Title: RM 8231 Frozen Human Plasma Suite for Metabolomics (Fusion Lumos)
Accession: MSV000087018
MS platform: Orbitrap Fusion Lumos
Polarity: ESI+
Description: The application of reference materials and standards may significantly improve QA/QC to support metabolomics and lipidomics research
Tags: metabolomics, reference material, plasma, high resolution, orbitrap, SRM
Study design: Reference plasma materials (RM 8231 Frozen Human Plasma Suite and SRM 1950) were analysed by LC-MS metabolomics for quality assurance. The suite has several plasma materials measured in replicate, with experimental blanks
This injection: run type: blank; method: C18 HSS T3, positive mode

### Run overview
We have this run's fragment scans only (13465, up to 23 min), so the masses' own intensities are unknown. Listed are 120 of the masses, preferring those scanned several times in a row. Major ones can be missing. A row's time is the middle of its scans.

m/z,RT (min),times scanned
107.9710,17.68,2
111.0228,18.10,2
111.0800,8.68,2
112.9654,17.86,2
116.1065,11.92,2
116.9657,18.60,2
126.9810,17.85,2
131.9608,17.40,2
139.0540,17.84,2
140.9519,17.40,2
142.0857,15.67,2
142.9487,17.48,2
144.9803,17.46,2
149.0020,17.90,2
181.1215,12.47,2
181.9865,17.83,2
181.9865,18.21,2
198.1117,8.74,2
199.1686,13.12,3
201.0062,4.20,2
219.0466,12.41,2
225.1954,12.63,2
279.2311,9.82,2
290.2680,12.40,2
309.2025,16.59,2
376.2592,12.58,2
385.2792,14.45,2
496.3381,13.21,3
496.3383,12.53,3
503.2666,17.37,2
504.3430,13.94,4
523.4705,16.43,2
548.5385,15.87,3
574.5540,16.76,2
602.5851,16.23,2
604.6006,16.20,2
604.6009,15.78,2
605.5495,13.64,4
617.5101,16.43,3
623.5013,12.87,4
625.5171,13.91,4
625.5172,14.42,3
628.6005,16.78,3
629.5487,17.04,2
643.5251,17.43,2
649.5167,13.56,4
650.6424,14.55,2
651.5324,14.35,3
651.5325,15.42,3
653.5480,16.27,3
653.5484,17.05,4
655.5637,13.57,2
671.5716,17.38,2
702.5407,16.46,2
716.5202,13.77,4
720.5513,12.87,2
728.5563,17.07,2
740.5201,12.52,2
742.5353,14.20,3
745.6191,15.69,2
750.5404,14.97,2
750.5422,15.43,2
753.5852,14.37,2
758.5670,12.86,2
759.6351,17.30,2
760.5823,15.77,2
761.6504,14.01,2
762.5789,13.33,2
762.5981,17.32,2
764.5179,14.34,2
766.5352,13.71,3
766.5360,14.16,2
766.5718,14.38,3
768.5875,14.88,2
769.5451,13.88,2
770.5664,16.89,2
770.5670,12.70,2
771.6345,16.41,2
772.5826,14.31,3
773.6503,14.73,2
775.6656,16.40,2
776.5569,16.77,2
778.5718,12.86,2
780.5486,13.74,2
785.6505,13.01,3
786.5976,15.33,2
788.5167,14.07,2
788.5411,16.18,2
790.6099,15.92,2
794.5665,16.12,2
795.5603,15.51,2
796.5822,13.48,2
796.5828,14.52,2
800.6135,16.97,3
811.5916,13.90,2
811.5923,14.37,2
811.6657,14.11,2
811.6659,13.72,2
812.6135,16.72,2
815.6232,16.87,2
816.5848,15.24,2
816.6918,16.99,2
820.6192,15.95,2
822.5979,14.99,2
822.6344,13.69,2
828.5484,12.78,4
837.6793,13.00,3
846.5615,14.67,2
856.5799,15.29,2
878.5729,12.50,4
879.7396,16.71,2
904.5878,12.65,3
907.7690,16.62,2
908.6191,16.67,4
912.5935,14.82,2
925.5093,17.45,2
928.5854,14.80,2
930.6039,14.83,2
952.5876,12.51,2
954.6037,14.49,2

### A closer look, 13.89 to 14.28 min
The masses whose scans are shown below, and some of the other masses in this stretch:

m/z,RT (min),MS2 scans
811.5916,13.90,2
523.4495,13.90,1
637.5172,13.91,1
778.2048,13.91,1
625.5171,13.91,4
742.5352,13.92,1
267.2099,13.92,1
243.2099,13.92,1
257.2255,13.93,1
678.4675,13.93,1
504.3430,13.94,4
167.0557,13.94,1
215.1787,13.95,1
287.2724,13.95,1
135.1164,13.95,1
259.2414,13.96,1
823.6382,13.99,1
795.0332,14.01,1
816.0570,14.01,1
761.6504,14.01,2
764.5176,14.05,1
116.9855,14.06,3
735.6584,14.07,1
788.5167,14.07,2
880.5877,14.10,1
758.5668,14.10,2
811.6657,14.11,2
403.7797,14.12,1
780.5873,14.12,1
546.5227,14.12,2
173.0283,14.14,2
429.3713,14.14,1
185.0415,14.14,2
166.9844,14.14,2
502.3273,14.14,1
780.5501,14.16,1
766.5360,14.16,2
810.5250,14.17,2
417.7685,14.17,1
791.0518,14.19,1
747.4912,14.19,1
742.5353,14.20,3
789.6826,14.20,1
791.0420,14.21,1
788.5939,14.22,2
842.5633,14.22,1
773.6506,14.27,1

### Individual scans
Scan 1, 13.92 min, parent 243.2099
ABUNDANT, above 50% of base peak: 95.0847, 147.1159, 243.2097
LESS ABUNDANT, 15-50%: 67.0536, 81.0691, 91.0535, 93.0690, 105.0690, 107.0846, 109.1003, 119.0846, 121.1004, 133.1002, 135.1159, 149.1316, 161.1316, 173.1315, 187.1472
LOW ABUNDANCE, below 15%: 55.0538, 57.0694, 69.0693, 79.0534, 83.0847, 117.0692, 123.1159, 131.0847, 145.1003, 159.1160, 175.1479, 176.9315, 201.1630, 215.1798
Composition C18H27+; not identified further.
Peak assignments:
55.0538 C4H7+
57.0694 C4H9+
67.0536 C5H7+
69.0693 C5H9+
79.0534 C6H7+
81.0691 C6H9+
83.0847 C6H11+
91.0535 C7H7+
93.0690 C7H9+
95.0847 C7H11+
105.0690 C8H9+
107.0846 C8H11+
109.1003 C8H13+
117.0692 C9H9+
119.0846 C9H11+
121.1004 C9H13+
123.1159 C9H15+
131.0847 C10H11+
133.1002 C10H13+
135.1159 C10H15+
145.1003 C11H13+
147.1159 C11H15+
149.1316 C11H17+
159.1160 C12H15+
161.1316 C12H17+
173.1315 C13H17+
175.1479 C13H19+
187.1472 C14H19+
201.1630 C15H21+
243.2097 C18H27+ precursor

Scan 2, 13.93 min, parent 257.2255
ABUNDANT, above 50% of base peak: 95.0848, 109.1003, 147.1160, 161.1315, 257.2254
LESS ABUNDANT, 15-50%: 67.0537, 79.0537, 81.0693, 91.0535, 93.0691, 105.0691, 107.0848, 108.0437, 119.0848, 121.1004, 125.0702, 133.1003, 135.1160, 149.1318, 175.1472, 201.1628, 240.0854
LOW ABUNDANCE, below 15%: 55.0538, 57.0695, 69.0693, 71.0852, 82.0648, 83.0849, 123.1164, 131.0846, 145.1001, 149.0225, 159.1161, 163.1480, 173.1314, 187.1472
Composition C19H29+; not identified further. Likely class: Steroids and steroid derivatives.
Peak assignments:
55.0538 C4H7+
57.0695 C4H9+
67.0537 C5H7+
69.0693 C5H9+
71.0852 C5H11+
79.0537 C6H7+
81.0693 C6H9+
83.0849 C6H11+
91.0535 C7H7+
93.0691 C7H9+
95.0848 C7H11+
105.0691 C8H9+
107.0848 C8H11+
109.1003 C8H13+
119.0848 C9H11+
121.1004 C9H13+
123.1164 C9H15+
131.0846 C10H11+
133.1003 C10H13+
135.1160 C10H15+
145.1001 C11H13+
147.1160 C11H15+
149.1318 C11H17+
159.1161 C12H15+
161.1315 C12H17+
163.1480 C12H19+
173.1314 C13H17+
175.1472 C13H19+
187.1472 C14H19+
201.1628 C15H21+
257.2254 C19H29+ precursor
Possible structures (probability):
11% Androstane-3,17-diol, CC12CCC3C(CCC4CC(O)CCC43C)C1CCC2O as [M+H-2H2O]+
9% CC12CCCC1C1CC=C3CC(O)CCC3(C)C1CC2 as [M+H-H2O]+
9% CC12CCCC=C1CCC1C2CCC2(C)C(O)CCC12 as [M+H-H2O]+
71% other

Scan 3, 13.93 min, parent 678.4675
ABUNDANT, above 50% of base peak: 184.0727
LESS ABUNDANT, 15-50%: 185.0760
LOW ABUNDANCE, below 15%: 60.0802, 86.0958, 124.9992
Composition C35H69NO9P+; not identified further. Likely class: Glycerophospholipids.
Peak assignments:
86.0958 C5H12N+
124.9992 C2H6O4P+
184.0727 C5H15NO4P+

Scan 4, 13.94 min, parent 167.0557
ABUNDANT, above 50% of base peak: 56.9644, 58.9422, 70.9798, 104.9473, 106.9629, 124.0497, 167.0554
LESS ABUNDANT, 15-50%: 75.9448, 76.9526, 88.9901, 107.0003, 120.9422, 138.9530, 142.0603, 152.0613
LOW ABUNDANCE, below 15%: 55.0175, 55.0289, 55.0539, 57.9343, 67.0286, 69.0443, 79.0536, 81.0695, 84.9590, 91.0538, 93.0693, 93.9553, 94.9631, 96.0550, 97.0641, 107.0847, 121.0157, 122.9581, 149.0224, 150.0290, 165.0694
C6H7N4O2+; most likely C6H6N4O2 as [M+H]+. No structure assigned. Much of the strong signal is not assigned to this ion.

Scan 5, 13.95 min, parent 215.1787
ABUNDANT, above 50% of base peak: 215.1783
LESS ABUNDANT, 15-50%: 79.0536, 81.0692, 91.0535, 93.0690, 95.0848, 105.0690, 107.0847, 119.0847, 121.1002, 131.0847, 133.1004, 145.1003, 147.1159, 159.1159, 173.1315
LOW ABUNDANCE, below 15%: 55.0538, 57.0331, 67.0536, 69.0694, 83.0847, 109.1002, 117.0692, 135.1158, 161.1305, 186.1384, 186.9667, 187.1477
Composition C16H23+; not identified further.
Peak assignments:
55.0538 C4H7+
67.0536 C5H7+
69.0694 C5H9+
79.0536 C6H7+
81.0692 C6H9+
83.0847 C6H11+
91.0535 C7H7+
93.0690 C7H9+
95.0848 C7H11+
105.0690 C8H9+
107.0847 C8H11+
109.1002 C8H13+
117.0692 C9H9+
119.0847 C9H11+
121.1002 C9H13+
131.0847 C10H11+
133.1004 C10H13+
135.1158 C10H15+
145.1003 C11H13+
147.1159 C11H15+
159.1159 C12H15+
161.1305 C12H17+
173.1315 C13H17+
187.1477 C14H19+
215.1783 C16H23+ precursor

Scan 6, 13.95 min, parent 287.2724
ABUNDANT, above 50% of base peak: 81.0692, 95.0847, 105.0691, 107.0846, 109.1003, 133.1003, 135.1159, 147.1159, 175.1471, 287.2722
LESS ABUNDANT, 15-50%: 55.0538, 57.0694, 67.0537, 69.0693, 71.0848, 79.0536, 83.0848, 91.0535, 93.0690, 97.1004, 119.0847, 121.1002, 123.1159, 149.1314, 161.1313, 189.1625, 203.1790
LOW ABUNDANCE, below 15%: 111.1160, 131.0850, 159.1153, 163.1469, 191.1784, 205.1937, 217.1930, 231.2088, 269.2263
Composition C21H35+; not identified further.
Peak assignments:
55.0538 C4H7+
57.0694 C4H9+
67.0537 C5H7+
69.0693 C5H9+
71.0848 C5H11+
79.0536 C6H7+
81.0692 C6H9+
83.0848 C6H11+
91.0535 C7H7+
93.0690 C7H9+
95.0847 C7H11+
97.1004 C7H13+
105.0691 C8H9+
107.0846 C8H11+
109.1003 C8H13+
111.1160 C8H15+
119.0847 C9H11+
121.1002 C9H13+
123.1159 C9H15+
131.0850 C10H11+
133.1003 C10H13+
135.1159 C10H15+
147.1159 C11H15+
149.1314 C11H17+
159.1153 C12H15+
161.1313 C12H17+
163.1469 C12H19+
175.1471 C13H19+
189.1625 C14H21+
191.1784 C14H23+
203.1790 C15H23+
205.1937 C15H25+
217.1930 C16H25+
231.2088 C17H27+
287.2722 C21H35+ precursor

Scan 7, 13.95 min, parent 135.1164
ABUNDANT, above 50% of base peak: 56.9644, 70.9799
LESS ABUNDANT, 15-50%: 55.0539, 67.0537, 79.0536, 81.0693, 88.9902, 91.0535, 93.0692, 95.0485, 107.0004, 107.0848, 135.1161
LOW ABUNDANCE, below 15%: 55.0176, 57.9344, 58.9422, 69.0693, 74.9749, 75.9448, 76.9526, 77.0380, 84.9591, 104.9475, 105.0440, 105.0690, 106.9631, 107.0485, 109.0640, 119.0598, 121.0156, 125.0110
Composition C10H15+; not identified further. Much of the strong signal is not assigned to this ion.

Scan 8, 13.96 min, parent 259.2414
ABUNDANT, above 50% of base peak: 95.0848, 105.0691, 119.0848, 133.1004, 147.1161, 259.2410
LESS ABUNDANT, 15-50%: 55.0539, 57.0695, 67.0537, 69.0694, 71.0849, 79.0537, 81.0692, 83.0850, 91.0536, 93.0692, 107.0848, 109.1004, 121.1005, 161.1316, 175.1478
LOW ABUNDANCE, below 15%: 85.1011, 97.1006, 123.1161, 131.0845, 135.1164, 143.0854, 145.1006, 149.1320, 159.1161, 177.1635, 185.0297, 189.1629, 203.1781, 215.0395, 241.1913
Composition C19H31+; not identified further.
Peak assignments:
55.0539 C4H7+
57.0695 C4H9+
67.0537 C5H7+
69.0694 C5H9+
71.0849 C5H11+
79.0537 C6H7+
81.0692 C6H9+
83.0850 C6H11+
85.1011 C6H13+
91.0536 C7H7+
93.0692 C7H9+
95.0848 C7H11+
97.1006 C7H13+
105.0691 C8H9+
107.0848 C8H11+
109.1004 C8H13+
119.0848 C9H11+
121.1005 C9H13+
123.1161 C9H15+
131.0845 C10H11+
133.1004 C10H13+
135.1164 C10H15+
145.1006 C11H13+
147.1161 C11H15+
149.1320 C11H17+
159.1161 C12H15+
161.1316 C12H17+
175.1478 C13H19+
177.1635 C13H21+
189.1629 C14H21+
203.1781 C15H23+
259.2410 C19H31+ precursor

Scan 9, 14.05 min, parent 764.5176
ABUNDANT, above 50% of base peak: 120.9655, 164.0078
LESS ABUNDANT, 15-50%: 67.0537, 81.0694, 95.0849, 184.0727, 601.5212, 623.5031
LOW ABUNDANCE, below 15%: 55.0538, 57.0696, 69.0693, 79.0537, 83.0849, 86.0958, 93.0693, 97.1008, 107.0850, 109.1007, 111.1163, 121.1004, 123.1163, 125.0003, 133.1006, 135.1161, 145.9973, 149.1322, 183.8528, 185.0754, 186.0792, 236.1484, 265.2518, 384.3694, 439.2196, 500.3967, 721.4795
Composition C41H76NNaO8P+; not identified further. Likely class: Glycerophospholipids.
Peak assignments:
55.0538 C4H7+
67.0537 C5H7+
69.0693 C5H9+
79.0537 C6H7+
81.0694 C6H9+
83.0849 C6H11+
86.0958 C5H12N+
93.0693 C7H9+
95.0849 C7H11+
97.1008 C7H13+
109.1007 C8H13+
121.1004 C9H13+
135.1161 C10H15+
145.9973 C2H6NNaO3P+
164.0078 C2H8NNaO4P+

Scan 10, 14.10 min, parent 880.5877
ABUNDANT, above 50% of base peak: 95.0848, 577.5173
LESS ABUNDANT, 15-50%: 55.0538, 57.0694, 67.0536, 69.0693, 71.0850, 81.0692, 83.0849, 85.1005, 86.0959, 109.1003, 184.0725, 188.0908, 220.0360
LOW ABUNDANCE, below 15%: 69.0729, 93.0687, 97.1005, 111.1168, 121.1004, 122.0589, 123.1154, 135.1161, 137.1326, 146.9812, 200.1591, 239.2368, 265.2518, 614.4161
C45H87NO13P+; most likely C45H86NO13P as [M+H]+. No structure assigned.
Peak assignments:
55.0538 C4H7+
57.0694 C4H9+
67.0536 C5H7+
69.0693 C5H9+
71.0850 C5H11+
81.0692 C6H9+
83.0849 C6H11+
85.1005 C6H13+
86.0959 C5H12N+
93.0687 C7H9+
95.0848 C7H11+
97.1005 C7H13+
109.1003 C8H13+
111.1168 C8H15+
121.1004 C9H13+
122.0589 C7H8NO+
123.1154 C9H15+
135.1161 C10H15+
184.0725 C5H15NO4P+
188.0908 C8H14NO4+
220.0360 C7H11NO5P+

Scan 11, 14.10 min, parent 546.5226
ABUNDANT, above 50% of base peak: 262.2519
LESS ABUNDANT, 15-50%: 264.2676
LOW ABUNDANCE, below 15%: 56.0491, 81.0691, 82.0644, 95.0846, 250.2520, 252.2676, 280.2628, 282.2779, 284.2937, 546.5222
C36H68NO2+; most likely C36H69NO3 as [M+H-H2O]+. No structure assigned.
Peak assignments:
250.2520 C17H32N+
262.2519 C18H32N+
264.2676 C18H34N+
546.5222 C36H68NO2+ precursor

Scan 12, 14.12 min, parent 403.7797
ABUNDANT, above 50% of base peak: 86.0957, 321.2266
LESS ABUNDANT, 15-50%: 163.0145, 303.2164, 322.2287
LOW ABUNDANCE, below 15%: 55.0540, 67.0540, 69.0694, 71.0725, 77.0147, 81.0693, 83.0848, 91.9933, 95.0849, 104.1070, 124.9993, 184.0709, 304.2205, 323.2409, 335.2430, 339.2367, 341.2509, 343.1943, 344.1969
Small ions: 95.0849 C7H11+, 86.0957 C5H12N+, 83.0848 C6H11+, 81.0693 C6H9+, 69.0694 C5H9+, 67.0540 C5H7+, 55.0540 C4H7+.

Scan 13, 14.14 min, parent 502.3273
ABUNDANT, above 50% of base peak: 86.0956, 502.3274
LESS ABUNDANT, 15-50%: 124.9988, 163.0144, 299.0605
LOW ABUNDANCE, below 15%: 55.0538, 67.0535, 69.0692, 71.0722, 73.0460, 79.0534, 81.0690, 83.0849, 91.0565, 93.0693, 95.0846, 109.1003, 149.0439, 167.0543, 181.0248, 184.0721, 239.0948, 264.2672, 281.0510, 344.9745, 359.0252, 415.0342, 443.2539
C26H49NO6P+; most likely C26H48NO6P as [M+H]+. No structure assigned.
Peak assignments:
67.0535 C5H7+
81.0690 C6H9+
86.0956 C5H12N+
95.0846 C7H11+
124.9988 C2H6O4P+
163.0144 C5H8O4P+
181.0248 C5H10O5P+
184.0721 C5H15NO4P+
264.2672 C18H34N+
443.2539 C23H40O6P+
502.3274 C26H49NO6P+ precursor

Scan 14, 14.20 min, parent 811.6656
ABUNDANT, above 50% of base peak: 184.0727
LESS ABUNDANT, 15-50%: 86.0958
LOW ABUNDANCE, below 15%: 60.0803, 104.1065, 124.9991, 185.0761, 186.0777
Composition C45H93N2NaO6P+; not identified further. Another ion of the same compound would help confirm this.
Peak assignments:
60.0803 C3H10N+
86.0958 C5H12N+

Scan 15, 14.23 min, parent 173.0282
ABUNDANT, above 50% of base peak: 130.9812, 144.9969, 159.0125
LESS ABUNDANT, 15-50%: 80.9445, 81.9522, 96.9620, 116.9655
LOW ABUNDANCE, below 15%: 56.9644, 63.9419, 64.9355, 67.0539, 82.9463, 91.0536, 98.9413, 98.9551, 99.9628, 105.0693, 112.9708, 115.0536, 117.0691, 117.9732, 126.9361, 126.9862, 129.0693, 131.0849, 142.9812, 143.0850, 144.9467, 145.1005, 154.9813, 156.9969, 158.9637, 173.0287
Likely inorganic or metal-containing ion. A better scan would help confirm this.

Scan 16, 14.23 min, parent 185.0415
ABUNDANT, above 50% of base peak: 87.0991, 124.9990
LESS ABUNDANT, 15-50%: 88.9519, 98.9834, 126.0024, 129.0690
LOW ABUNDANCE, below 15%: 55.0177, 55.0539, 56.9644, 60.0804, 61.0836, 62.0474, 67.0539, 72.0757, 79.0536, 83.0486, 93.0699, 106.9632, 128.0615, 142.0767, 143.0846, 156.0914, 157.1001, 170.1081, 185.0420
Small ions: 55.0539 C4H7+, 55.0177 C3H3O+.

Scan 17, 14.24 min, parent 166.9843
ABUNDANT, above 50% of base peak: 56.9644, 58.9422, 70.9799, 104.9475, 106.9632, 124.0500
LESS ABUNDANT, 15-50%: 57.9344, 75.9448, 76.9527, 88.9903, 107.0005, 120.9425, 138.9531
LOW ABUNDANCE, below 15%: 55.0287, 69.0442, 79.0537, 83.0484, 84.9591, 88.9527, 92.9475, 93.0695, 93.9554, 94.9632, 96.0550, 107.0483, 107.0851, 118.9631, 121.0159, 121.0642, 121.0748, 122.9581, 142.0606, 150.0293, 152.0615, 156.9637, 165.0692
Likely inorganic or metal-containing ion.

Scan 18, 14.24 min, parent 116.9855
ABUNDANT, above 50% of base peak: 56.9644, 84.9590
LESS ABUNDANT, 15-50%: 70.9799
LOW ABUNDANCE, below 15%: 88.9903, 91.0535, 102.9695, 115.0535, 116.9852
Likely inorganic or metal-containing ion.

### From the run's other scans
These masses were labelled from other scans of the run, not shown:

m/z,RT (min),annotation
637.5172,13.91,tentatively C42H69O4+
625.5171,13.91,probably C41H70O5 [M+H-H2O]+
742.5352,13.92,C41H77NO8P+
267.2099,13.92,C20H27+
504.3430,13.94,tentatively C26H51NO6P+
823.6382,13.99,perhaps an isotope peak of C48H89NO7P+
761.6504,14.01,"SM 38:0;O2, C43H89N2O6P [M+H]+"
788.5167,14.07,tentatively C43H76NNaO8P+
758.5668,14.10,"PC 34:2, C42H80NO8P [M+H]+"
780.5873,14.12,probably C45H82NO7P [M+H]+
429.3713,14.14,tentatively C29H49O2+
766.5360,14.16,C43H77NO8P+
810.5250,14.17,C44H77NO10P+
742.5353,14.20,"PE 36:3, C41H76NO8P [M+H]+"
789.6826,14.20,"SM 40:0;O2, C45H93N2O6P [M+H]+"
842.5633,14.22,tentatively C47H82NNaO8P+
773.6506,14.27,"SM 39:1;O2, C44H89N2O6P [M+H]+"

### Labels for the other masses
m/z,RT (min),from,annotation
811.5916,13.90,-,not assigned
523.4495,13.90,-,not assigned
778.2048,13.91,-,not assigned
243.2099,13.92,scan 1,C18H27+
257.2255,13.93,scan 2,C19H29+
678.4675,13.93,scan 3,C35H69NO9P+
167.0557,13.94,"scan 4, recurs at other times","probably C6H6N4O2 [M+H]+ (the spectrum may be mixed) (perhaps background, or a peak's tail)"
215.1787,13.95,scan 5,C16H23+
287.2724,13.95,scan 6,C21H35+
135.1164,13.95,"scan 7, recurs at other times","probably C10H15+ (the spectrum may be mixed) (perhaps background, or a peak's tail)"
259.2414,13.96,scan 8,C19H31+
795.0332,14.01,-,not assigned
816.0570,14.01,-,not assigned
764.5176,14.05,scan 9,C41H76NNaO8P+
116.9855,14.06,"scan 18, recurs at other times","probably an inorganic or metal-containing ion (perhaps background, or a peak's tail)"
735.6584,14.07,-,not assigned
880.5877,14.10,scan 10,probably C45H86NO13P [M+H]+
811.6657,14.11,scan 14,probably C45H93N2NaO6P+
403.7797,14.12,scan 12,not assigned
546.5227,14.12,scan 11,probably C36H69NO3 [M+H-H2O]+
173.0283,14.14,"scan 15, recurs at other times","probably an inorganic or metal-containing ion (perhaps background, or a peak's tail)"
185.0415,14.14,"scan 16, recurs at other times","not assigned (perhaps background, or a peak's tail)"
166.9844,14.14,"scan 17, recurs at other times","probably an inorganic or metal-containing ion (perhaps background, or a peak's tail)"
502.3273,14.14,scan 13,probably C26H48NO6P [M+H]+
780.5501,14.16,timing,probably [M+Na]+ of the molecule that gives 758.5668 (PC 34:2)
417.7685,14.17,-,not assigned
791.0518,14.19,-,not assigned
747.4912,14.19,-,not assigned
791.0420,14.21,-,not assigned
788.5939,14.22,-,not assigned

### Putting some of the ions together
- At 14.10 min, 2 masses probably come from one molecule, PC 34:2 (C42H80NO8P): 758.5668 [M+H]+ and 780.5501 [M+Na]+.